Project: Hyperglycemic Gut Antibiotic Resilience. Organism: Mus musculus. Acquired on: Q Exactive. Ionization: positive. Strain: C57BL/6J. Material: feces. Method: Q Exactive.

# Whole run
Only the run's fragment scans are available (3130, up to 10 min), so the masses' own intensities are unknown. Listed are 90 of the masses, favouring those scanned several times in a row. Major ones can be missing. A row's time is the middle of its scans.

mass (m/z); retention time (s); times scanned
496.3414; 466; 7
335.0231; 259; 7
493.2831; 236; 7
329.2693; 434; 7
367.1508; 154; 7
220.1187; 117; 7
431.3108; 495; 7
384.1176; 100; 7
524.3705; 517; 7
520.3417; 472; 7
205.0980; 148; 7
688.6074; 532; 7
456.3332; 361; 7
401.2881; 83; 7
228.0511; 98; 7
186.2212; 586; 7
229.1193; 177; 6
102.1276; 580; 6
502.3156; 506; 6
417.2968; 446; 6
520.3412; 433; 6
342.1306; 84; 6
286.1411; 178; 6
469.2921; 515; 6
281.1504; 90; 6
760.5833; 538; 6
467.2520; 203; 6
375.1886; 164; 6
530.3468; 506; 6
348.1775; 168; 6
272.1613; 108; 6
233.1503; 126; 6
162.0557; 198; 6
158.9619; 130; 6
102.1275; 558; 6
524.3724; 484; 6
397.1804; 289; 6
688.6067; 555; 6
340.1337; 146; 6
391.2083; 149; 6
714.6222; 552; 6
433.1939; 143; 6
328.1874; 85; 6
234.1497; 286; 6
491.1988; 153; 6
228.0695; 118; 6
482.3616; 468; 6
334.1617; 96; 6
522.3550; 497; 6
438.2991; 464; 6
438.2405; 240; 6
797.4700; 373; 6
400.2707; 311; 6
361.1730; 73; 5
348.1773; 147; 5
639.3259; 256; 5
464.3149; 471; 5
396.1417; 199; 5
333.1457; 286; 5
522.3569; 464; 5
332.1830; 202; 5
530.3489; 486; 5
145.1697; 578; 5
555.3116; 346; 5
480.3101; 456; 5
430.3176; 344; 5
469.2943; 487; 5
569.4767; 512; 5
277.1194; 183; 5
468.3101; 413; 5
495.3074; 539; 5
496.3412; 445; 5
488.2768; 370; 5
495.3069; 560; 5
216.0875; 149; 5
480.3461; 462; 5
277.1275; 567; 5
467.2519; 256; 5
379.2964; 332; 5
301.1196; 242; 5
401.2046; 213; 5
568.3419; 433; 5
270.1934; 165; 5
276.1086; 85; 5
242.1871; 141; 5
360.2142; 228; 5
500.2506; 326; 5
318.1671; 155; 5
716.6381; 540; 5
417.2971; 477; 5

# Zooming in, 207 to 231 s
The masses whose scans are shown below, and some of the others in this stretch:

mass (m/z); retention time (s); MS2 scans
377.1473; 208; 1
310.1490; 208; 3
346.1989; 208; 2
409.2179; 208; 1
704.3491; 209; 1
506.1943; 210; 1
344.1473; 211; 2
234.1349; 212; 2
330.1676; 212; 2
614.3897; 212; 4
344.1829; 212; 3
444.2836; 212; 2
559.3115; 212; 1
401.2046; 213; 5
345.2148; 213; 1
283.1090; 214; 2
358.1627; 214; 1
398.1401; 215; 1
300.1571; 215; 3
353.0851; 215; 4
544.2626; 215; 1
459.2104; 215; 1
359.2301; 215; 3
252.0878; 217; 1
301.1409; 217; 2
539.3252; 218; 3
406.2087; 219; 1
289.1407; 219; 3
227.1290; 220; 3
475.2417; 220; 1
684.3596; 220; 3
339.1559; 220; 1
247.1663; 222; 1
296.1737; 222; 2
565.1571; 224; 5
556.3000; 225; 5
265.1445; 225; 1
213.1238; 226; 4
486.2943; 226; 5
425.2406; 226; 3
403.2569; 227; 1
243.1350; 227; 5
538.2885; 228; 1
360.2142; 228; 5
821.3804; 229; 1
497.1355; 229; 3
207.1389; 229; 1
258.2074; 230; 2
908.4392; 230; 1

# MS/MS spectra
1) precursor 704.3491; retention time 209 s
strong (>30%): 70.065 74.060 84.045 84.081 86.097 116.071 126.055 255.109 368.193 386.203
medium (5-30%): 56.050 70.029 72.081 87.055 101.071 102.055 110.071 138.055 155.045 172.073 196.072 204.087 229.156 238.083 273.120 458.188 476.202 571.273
Small ions: 155.045 C6H7N2O3+, 138.055 C7H8NO2+, 126.055 C6H8NO2+, 116.071 C5H10NO2+, 110.071 C5H8N3+, 102.055 C4H8NO2+, 101.071 C4H9N2O+, 87.055 C3H7N2O+, 86.097 C5H12N+, 84.081 C5H10N+, 84.045 C4H6NO+, 74.060 C3H8NO+, 72.081 C4H10N+, 70.065 C4H8N+, 70.029 C3H4NO+, 56.050 C3H6N+. No confident formula. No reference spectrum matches.

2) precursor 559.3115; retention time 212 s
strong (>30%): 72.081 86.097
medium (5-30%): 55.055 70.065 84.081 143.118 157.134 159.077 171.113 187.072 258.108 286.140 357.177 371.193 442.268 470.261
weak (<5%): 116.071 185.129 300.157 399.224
Ion C24H43N6O9+, likely [M+H]+ of C24H42N6O9; structure open.
Annotated peaks:
  55.055 C4H7+
  70.065 C4H8N+
  72.081 C4H10N+
  84.081 C5H10N+
  86.097 C5H12N+
  116.071 C5H10NO2+
  143.118 C7H15N2O+
  157.134 C8H17N2O+
  159.077 C6H11N2O3+
  171.113 C8H15N2O2+
  185.129 C9H17N2O2+
  187.072 C7H11N2O4+
  258.108 C10H16N3O5+
  286.140 C12H20N3O5+
  300.157 C13H22N3O5+
  357.177 C15H25N4O6+
  371.193 C16H27N4O6+ (C8H16N2O3 lost)
  399.224 C18H31N4O6+ (C6H12N2O3 lost)
  442.268 C20H36N5O6+ (C4H7NO3 lost)
  470.261 C21H36N5O7+ (C3H7NO2 lost)

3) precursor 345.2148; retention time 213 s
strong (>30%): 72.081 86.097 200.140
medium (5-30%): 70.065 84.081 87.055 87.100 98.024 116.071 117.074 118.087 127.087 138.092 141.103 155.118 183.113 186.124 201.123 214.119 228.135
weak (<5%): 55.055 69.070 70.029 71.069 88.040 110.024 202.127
[M+H]+ of C15H28N4O5; a weak lead is Asn-Ile-Val, CCC(C)C(NC(=O)C(N)CC(N)=O)C(=O)NC(C(=O)O)C(C)C or something close to it.
Structure candidates for C15H28N4O5 [M+H]+, most likely first:
  Asn-Ile-Val, CCC(C)C(NC(=O)C(N)CC(N)=O)C(=O)NC(C(=O)O)C(C)C 0.29
  Asn-Leu-Val, CC(C)CC(NC(=O)C(N)CC(N)=O)C(=O)NC(C(=O)O)C(C)C 0.07
  other 0.64
Annotated peaks:
  55.055 C4H7+
  69.070 C5H9+
  70.029 C3H4NO+
  70.065 C4H8N+
  72.081 C4H10N+
  84.081 C5H10N+
  86.097 C5H12N+
  87.055 C3H7N2O+
  88.040 C3H6NO2+
  98.024 C4H4NO2+
  110.024 C5H4NO2+
  116.071 C5H10NO2+
  118.087 C5H12NO2+
  127.087 C6H11N2O+
  138.092 C8H12NO+
  141.103 C7H13N2O+
  155.118 C8H15N2O+ (C7H14N2O4 lost)
  183.113 C9H15N2O2+ (C6H14N2O3 lost)
  186.124 C8H16N3O2+ (C7H13NO3 lost)
  200.140 C9H18N3O2+ (C6H11NO3 lost)
  201.123 C9H17N2O3+ (C6H12N2O2 lost)
  214.119 C9H16N3O3+ (C6H13NO2 lost)
  228.135 C10H18N3O3+ (C5H11NO2 lost)

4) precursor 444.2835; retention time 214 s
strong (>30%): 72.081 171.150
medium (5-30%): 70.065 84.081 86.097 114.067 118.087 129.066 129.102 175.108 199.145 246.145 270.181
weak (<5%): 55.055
Ion C20H38N5O6+, likely [M+H]+ of C20H37N5O6; structure open. Class: Polypeptides.
Structure candidates for C20H37N5O6 [M+H]+, most likely first:
  CC(NC(=O)C(NC(=O)C(N)C(C)C)C(C)C)C(=O)NCC(=O)NC(C(=O)O)C(C)C (in silico) 0.21
  other 0.79
Annotated peaks:
  55.055 C4H7+
  70.065 C4H8N+
  72.081 C4H10N+
  84.081 C5H10N+
  86.097 C5H12N+
  114.067 C4H8N3O+
  118.087 C5H12NO2+
  129.066 C5H9N2O2+
  129.102 C6H13N2O+
  171.150 C9H19N2O+
  175.108 C7H15N2O3+
  199.145 C10H19N2O2+
  246.145 C10H20N3O4+ (C10H18N2O2 lost)
  270.181 C13H24N3O3+ (C7H14N2O3 lost)

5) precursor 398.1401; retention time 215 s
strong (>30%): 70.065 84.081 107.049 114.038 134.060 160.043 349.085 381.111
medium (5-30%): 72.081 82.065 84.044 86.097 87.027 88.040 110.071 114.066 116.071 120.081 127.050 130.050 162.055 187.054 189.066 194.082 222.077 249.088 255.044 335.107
Composition C17H24N3O6S+; not identified further.
Annotated peaks:
  70.065 C4H8N+
  72.081 C4H10N+
  82.065 C5H8N+
  84.044 C4H6NO+
  84.081 C5H10N+
  86.097 C5H12N+
  87.027 C4H7S+
  88.040 C3H6NO2+
  107.049 C7H7O+
  110.071 C5H8N3+
  114.038 C5H8NS+
  114.066 C4H8N3O+
  116.071 C5H10NO2+
  120.081 C8H10N+
  127.050 C5H7N2O2+
  130.050 C5H8NO3+
  134.060 C8H8NO+
  160.043 C6H10NO2S+
  162.055 C9H8NO2+
  189.066 C10H9N2O2+
  194.082 C10H12NO3+
  222.077 C11H12NO4+ (C6H12N2O2S lost)
  249.088 C12H13N2O4+ (C5H11NO2S lost)
  255.044 C10H11N2O4S+ (C7H13NO2 lost)
  335.107 C16H19N2O4S+ (CH5NO2 lost)
  349.085 C16H17N2O5S+
  381.111 C17H21N2O6S+ (NH3 lost)

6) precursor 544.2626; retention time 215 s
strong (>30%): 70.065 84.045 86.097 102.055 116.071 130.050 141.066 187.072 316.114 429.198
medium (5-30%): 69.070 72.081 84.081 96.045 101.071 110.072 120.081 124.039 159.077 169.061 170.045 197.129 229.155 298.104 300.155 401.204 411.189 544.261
Ion C23H38N5O10+, likely [M+H]+ of C23H37N5O10; structure open. Class: Carboxylic acids and derivatives.
Annotated peaks:
  69.070 C5H9+
  70.065 C4H8N+
  72.081 C4H10N+
  84.045 C4H6NO+
  84.081 C5H10N+
  86.097 C5H12N+
  96.045 C5H6NO+
  101.071 C4H9N2O+
  102.055 C4H8NO2+
  110.072 C5H8N3+
  116.071 C5H10NO2+
  120.081 C8H10N+
  124.039 C6H6NO2+
  130.050 C5H8NO3+
  141.066 C6H9N2O2+
  159.077 C6H11N2O3+
  169.061 C7H9N2O3+
  170.045 C7H8NO4+
  187.072 C7H11N2O4+
  197.129 C10H17N2O2+
  229.155 C11H21N2O3+
  298.104 C12H16N3O6+
  300.155 C13H22N3O5+
  316.114 C12H18N3O7+
  401.204 C17H29N4O7+ (C6H9NO3 lost)
  411.189 C18H27N4O7+ (C5H11NO3 lost)
  429.198 C18H29N4O8+ (C5H9NO2 lost)
  544.261 C23H38N5O10+ precursor

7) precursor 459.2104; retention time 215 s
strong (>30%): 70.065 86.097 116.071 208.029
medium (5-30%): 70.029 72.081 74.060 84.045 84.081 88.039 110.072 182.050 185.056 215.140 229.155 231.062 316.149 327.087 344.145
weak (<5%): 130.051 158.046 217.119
Ion C19H31N4O9+, likely [M+H]+ of C19H30N4O9; structure open. Class: Polypeptides.
Structure candidates for C19H30N4O9 [M+H]+, most likely first:
  CC(C)CC(NC(=O)C(CC(=O)O)NC(=O)C(N)CC(=O)O)C(=O)N1CCCC1C(=O)O (in silico) 0.05
  CCC(C)C(NC(=O)C(CC(=O)O)NC(=O)C(N)CC(=O)O)C(=O)N1CCCC1C(=O)O (in silico) 0.05
  other 0.90
Annotated peaks:
  70.029 C3H4NO+
  70.065 C4H8N+
  72.081 C4H10N+
  74.060 C3H8NO+
  84.045 C4H6NO+
  84.081 C5H10N+
  86.097 C5H12N+
  88.039 C3H6NO2+
  110.072 C5H8N3+
  116.071 C5H10NO2+
  130.051 C5H8NO3+
  158.046 C6H8NO4+
  185.056 C7H9N2O4+
  215.140 C10H19N2O3+
  217.119 C9H17N2O4+
  229.155 C11H21N2O3+
  231.062 C8H11N2O6+
  344.145 C14H22N3O7+ (C5H9NO2 lost)

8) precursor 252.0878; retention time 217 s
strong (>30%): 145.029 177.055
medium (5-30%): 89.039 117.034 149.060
Composition C12H14NO5+; not identified further.
Annotated peaks:
  89.039 C7H5+ (C5H9NO5 lost)
  117.034 C8H5O+ (C4H9NO4 lost)
  145.029 C9H5O2+ (C3H9NO3 lost)
  149.060 C9H9O2+ (C3H5NO3 lost)
  177.055 C10H9O3+ (C2H5NO2 lost)

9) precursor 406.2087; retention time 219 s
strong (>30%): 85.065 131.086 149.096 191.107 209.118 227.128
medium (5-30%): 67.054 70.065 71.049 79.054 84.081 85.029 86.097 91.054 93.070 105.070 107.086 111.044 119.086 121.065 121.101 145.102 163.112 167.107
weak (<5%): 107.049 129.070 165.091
Composition C18H32NO9+; not identified further. Class: Fatty Acyls.
Annotated peaks:
  67.054 C5H7+
  71.049 C4H7O+
  79.054 C6H7+
  85.029 C4H5O2+
  85.065 C5H9O+
  91.054 C7H7+
  93.070 C7H9+
  105.070 C8H9+
  107.049 C7H7O+
  107.086 C8H11+
  111.044 C6H7O2+
  119.086 C9H11+
  121.065 C8H9O+
  121.101 C9H13+
  129.070 C10H9+
  131.086 C10H11+
  145.102 C11H13+
  149.096 C10H13O+
  163.112 C11H15O+
  165.091 C10H13O2+
  167.107 C10H15O2+
  191.107 C12H15O2+
  209.118 C12H17O3+ (C6H15NO6 lost)
  227.128 C12H19O4+ (C6H13NO5 lost)

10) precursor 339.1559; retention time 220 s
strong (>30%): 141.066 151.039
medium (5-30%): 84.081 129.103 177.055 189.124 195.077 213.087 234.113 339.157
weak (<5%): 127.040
Ion C16H23N2O6+, likely [M+H]+ of C16H22N2O6; structure open. Class: Carboxylic acids and derivatives.
Structure candidates for C16H22N2O6 [M+H]+, most likely first:
  COc1cccc(C(=O)NCCCCC(NC(C)=O)C(=O)O)c1O (in silico) 0.06
  COc1cc(C(=O)NCCCCC(NC(C)=O)C(=O)O)ccc1O (in silico) 0.05
  COc1ccc(O)c(C(=O)NCCCCC(NC(C)=O)C(=O)O)c1 (in silico) 0.05
  other 0.84
Annotated peaks:
  84.081 C5H10N+
  127.040 C6H7O3+
  129.103 C6H13N2O+
  141.066 C6H9N2O2+ (C10H14O4 lost)
  151.039 C8H7O3+ (C8H16N2O3 lost)
  177.055 C10H9O3+ (C6H14N2O3 lost)
  189.124 C8H17N2O3+ (C8H6O3 lost)
  195.077 C9H11N2O3+ (C7H12O3 lost)
  213.087 C9H13N2O4+ (C7H10O2 lost)
  234.113 C13H16NO3+ (C3H7NO3 lost)
  339.157 C16H23N2O6+ precursor

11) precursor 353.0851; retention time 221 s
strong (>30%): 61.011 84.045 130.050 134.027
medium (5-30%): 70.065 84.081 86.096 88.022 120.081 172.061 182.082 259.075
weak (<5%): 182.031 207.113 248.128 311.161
Ion C12H21N2O6S2+, likely [M+H]+ of C12H20N2O6S2; structure open. Class: Carboxylic acids and derivatives.
Structure candidates for C12H20N2O6S2 [M+H]+, most likely first:
  CSCSCC(NC(=O)CCC(NC(C)=O)C(=O)O)C(=O)O (in silico) 0.17
  other 0.83
Annotated peaks:
  61.011 C2H5S+
  70.065 C4H8N+
  84.045 C4H6NO+
  84.081 C5H10N+
  86.096 C5H12N+
  88.022 C3H6NS+
  120.081 C8H10N+
  130.050 C5H8NO3+
  134.027 C4H8NO2S+
  172.061 C7H10NO4+ (C5H11NO2S2 lost)
  182.031 C5H12NO2S2+ (C7H9NO4 lost)
  182.082 C9H12NO3+ (C3H9NO3S2 lost)
  207.113 C11H15N2O2+
  259.075 C10H15N2O4S+ (C2H6O2S lost)

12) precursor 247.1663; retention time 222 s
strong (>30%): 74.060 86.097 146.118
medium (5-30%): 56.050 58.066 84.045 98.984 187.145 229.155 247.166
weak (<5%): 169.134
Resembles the [M+H]+ spectrum of Thr-Ile (CCC(C)C(NC(=O)C(N)C(C)O)C(=O)O, m/z 233.1496); the precursor differs by +CH2. Likely C11H22N2O4, observed as [M+H]+. Reads as one more CH2 (methylated form or homolog). The formula is firmer than the structure.
Annotated peaks:
  56.050 C3H6N+ (C8H17NO4 lost)
  58.066 C3H8N+ (C8H15NO4 lost)
  74.060 C3H8NO+ (C8H15NO3 lost)
  84.045 C4H6NO+ (C7H17NO3 lost)
  86.097 C5H12N+ (C6H11NO4 lost)
  146.118 C7H16NO2+ (C4H7NO2 lost)
  169.134 C9H17N2O+ (C2H6O3 lost)
  187.145 C9H19N2O2+ (C2H4O2 lost)
  229.155 C11H21N2O3+ (H2O lost)
  247.166 C11H23N2O4+ precursor

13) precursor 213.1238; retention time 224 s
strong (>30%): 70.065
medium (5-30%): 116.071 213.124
[M+H]+ of C10H16N2O3; a weak lead is Pro-Pro, O=C(O)C1CCCN1C(=O)C1CCCN1 or something close to it. Class: Carboxylic acids and derivatives.
Annotated peaks:
  70.065 C4H8N+ (C6H9NO3 lost)
  116.071 C5H10NO2+ (C5H7NO lost)
  213.124 C10H17N2O3+ precursor

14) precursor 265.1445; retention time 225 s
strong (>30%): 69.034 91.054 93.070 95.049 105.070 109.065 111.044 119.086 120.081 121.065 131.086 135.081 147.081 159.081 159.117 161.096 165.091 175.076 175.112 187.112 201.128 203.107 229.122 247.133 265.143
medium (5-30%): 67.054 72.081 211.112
Losses from the precursor: H2O to 247.133, 2 H2O to 229.122, CH2O2 + H2O to 201.128, C6H10O4 to 119.086. Small ions: 159.117 C12H15+, 135.081 C9H11O+, 131.086 C10H11+, 121.065 C8H9O+, 120.081 C8H10N+, 119.086 C9H11+, 111.044 C6H7O2+, 109.065 C7H9O+, 105.070 C8H9+, 95.049 C6H7O+, 93.070 C7H9+, 91.054 C7H7+, 72.081 C4H10N+, 69.034 C4H5O+, 67.054 C5H7+. No confident formula. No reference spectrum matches.

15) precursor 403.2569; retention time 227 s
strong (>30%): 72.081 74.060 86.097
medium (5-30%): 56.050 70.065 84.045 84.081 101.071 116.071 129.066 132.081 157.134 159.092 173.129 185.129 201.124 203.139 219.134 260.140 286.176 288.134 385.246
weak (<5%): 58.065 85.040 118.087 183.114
Ion C18H35N4O6+, likely [M+H]+ of C18H34N4O6; structure open.
Annotated peaks:
  56.050 C3H6N+
  58.065 C3H8N+
  70.065 C4H8N+
  72.081 C4H10N+
  74.060 C3H8NO+
  84.045 C4H6NO+
  84.081 C5H10N+
  85.040 C3H5N2O+
  86.097 C5H12N+
  101.071 C4H9N2O+
  116.071 C5H10NO2+
  118.087 C5H12NO2+
  129.066 C5H9N2O2+
  132.081 C9H10N+
  157.134 C8H17N2O+
  159.092 C10H11N2+
  173.129 C8H17N2O2+
  183.114 C9H15N2O2+
  185.129 C9H17N2O2+
  201.124 C9H17N2O3+
  203.139 C9H19N2O3+
  219.134 C9H19N2O4+ (C9H16N2O2 lost)
  286.176 C13H24N3O4+ (C5H11NO2 lost)
  385.246 C18H33N4O5+ (H2O lost)

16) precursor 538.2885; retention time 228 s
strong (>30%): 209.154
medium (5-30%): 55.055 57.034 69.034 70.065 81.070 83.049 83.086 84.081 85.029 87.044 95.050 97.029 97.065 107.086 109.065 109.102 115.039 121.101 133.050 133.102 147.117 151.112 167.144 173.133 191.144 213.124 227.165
Composition C24H44NO12+; not identified further.
Annotated peaks:
  55.055 C4H7+
  57.034 C3H5O+
  69.034 C4H5O+
  81.070 C6H9+
  83.049 C5H7O+
  83.086 C6H11+
  85.029 C4H5O2+
  87.044 C4H7O2+
  95.050 C6H7O+
  97.029 C5H5O2+
  97.065 C6H9O+
  107.086 C8H11+
  109.065 C7H9O+
  109.102 C8H13+
  115.039 C5H7O3+
  121.101 C9H13+
  133.050 C5H9O4+
  133.102 C10H13+
  147.117 C11H15+
  151.112 C10H15O+
  167.144 C11H19O+
  173.133 C13H17+
  191.144 C13H19O+
  209.154 C13H21O2+
  227.165 C13H23O3+

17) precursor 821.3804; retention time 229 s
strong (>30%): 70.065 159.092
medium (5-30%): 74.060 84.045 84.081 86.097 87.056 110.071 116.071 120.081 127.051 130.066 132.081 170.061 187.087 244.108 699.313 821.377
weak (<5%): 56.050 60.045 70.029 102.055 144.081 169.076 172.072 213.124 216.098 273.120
Small ions: 159.092 C10H11N2+, 132.081 C9H10N+, 130.066 C9H8N+, 127.051 C5H7N2O2+, 120.081 C8H10N+, 116.071 C5H10NO2+, 110.071 C5H8N3+, 87.056 C3H7N2O+, 86.097 C5H12N+, 84.081 C5H10N+, 84.045 C4H6NO+, 74.060 C3H8NO+, 70.065 C4H8N+. No confident formula. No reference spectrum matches.

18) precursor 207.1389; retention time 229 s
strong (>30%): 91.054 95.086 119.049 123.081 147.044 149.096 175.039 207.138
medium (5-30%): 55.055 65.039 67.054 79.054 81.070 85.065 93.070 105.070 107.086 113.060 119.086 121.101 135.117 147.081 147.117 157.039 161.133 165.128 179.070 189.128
Composition C13H19O2+; not identified further.
Annotated peaks:
  55.055 C4H7+ (C9H12O2 lost)
  65.039 C5H5+ (C8H14O2 lost)
  67.054 C5H7+ (C8H12O2 lost)
  79.054 C6H7+ (C7H12O2 lost)
  81.070 C6H9+ (C7H10O2 lost)
  85.065 C5H9O+ (C8H10O lost)
  91.054 C7H7+ (C6H12O2 lost)
  93.070 C7H9+ (C6H10O2 lost)
  95.086 C7H11+ (C6H8O2 lost)
  105.070 C8H9+ (C5H10O2 lost)
  107.086 C8H11+ (C5H8O2 lost)
  113.060 C6H9O2+ (C7H10 lost)
  119.049 C8H7O+ (C5H12O lost)
  119.086 C9H11+ (C4H8O2 lost)
  121.101 C9H13+ (C4H6O2 lost)
  123.081 C8H11O+ (C5H8O lost)
  135.117 C10H15+ (C3H4O2 lost)
  147.081 C10H11O+ (C3H8O lost)
  147.117 C11H15+ (C2H4O2 lost)
  149.096 C10H13O+ (C3H6O lost)
  161.133 C12H17+ (CH2O2 lost)
  165.128 C11H17O+ (C2H2O lost)
  189.128 C13H17O+ (H2O lost)
  207.138 C13H19O2+ precursor

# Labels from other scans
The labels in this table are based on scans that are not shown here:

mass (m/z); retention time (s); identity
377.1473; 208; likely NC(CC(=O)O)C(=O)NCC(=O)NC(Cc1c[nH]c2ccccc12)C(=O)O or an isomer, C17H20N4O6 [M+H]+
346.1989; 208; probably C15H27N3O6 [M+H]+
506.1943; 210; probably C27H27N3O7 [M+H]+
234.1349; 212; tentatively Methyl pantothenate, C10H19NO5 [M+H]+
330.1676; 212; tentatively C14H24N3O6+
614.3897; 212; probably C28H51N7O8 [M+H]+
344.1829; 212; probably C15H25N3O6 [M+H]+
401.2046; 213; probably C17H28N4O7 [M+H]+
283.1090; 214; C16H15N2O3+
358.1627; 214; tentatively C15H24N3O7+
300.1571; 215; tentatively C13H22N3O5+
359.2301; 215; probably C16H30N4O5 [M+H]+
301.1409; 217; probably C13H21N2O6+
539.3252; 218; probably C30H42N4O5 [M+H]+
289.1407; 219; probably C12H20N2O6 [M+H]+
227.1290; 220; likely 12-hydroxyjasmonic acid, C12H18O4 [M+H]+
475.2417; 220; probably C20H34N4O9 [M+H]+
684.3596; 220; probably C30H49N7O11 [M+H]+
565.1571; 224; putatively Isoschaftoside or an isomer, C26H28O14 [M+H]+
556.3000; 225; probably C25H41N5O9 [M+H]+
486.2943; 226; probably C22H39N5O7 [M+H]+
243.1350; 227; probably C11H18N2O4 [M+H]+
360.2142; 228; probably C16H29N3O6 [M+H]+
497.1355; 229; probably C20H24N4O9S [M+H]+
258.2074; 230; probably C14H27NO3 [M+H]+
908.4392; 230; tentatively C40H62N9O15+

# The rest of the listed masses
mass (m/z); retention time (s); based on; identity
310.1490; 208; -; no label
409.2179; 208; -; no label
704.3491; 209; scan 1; no label
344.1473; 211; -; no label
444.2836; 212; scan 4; probably C20H37N5O6 [M+H]+
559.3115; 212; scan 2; probably C24H42N6O9 [M+H]+
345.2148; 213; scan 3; tentatively Asn-Ile-Val or an isomer, C15H28N4O5 [M+H]+
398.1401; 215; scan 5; C17H24N3O6S+
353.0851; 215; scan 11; probably C12H20N2O6S2 [M+H]+
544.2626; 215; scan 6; probably C23H37N5O10 [M+H]+
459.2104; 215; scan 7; probably C19H30N4O9 [M+H]+
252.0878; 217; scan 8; C12H14NO5+
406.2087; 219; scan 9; C18H32NO9+
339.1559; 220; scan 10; probably C16H22N2O6 [M+H]+
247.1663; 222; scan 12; probably C11H22N2O4 [M+H]+
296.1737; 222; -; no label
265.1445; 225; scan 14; no label
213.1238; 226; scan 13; tentatively Pro-Pro or an isomer, C10H16N2O3 [M+H]+
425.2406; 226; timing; probably [2M+H]+ of the molecule that gives 213.1238 (tentatively Pro-Pro or an isomer)
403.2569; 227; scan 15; probably C18H34N4O6 [M+H]+
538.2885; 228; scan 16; C24H44NO12+
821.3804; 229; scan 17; no label
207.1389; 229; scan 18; C13H19O2+

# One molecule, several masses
- At 226 s, 2 masses probably come from one molecule, tentatively Pro-Pro or an isomer (C10H16N2O3): 213.1238 [M+H]+ and 425.2406 [2M+H]+.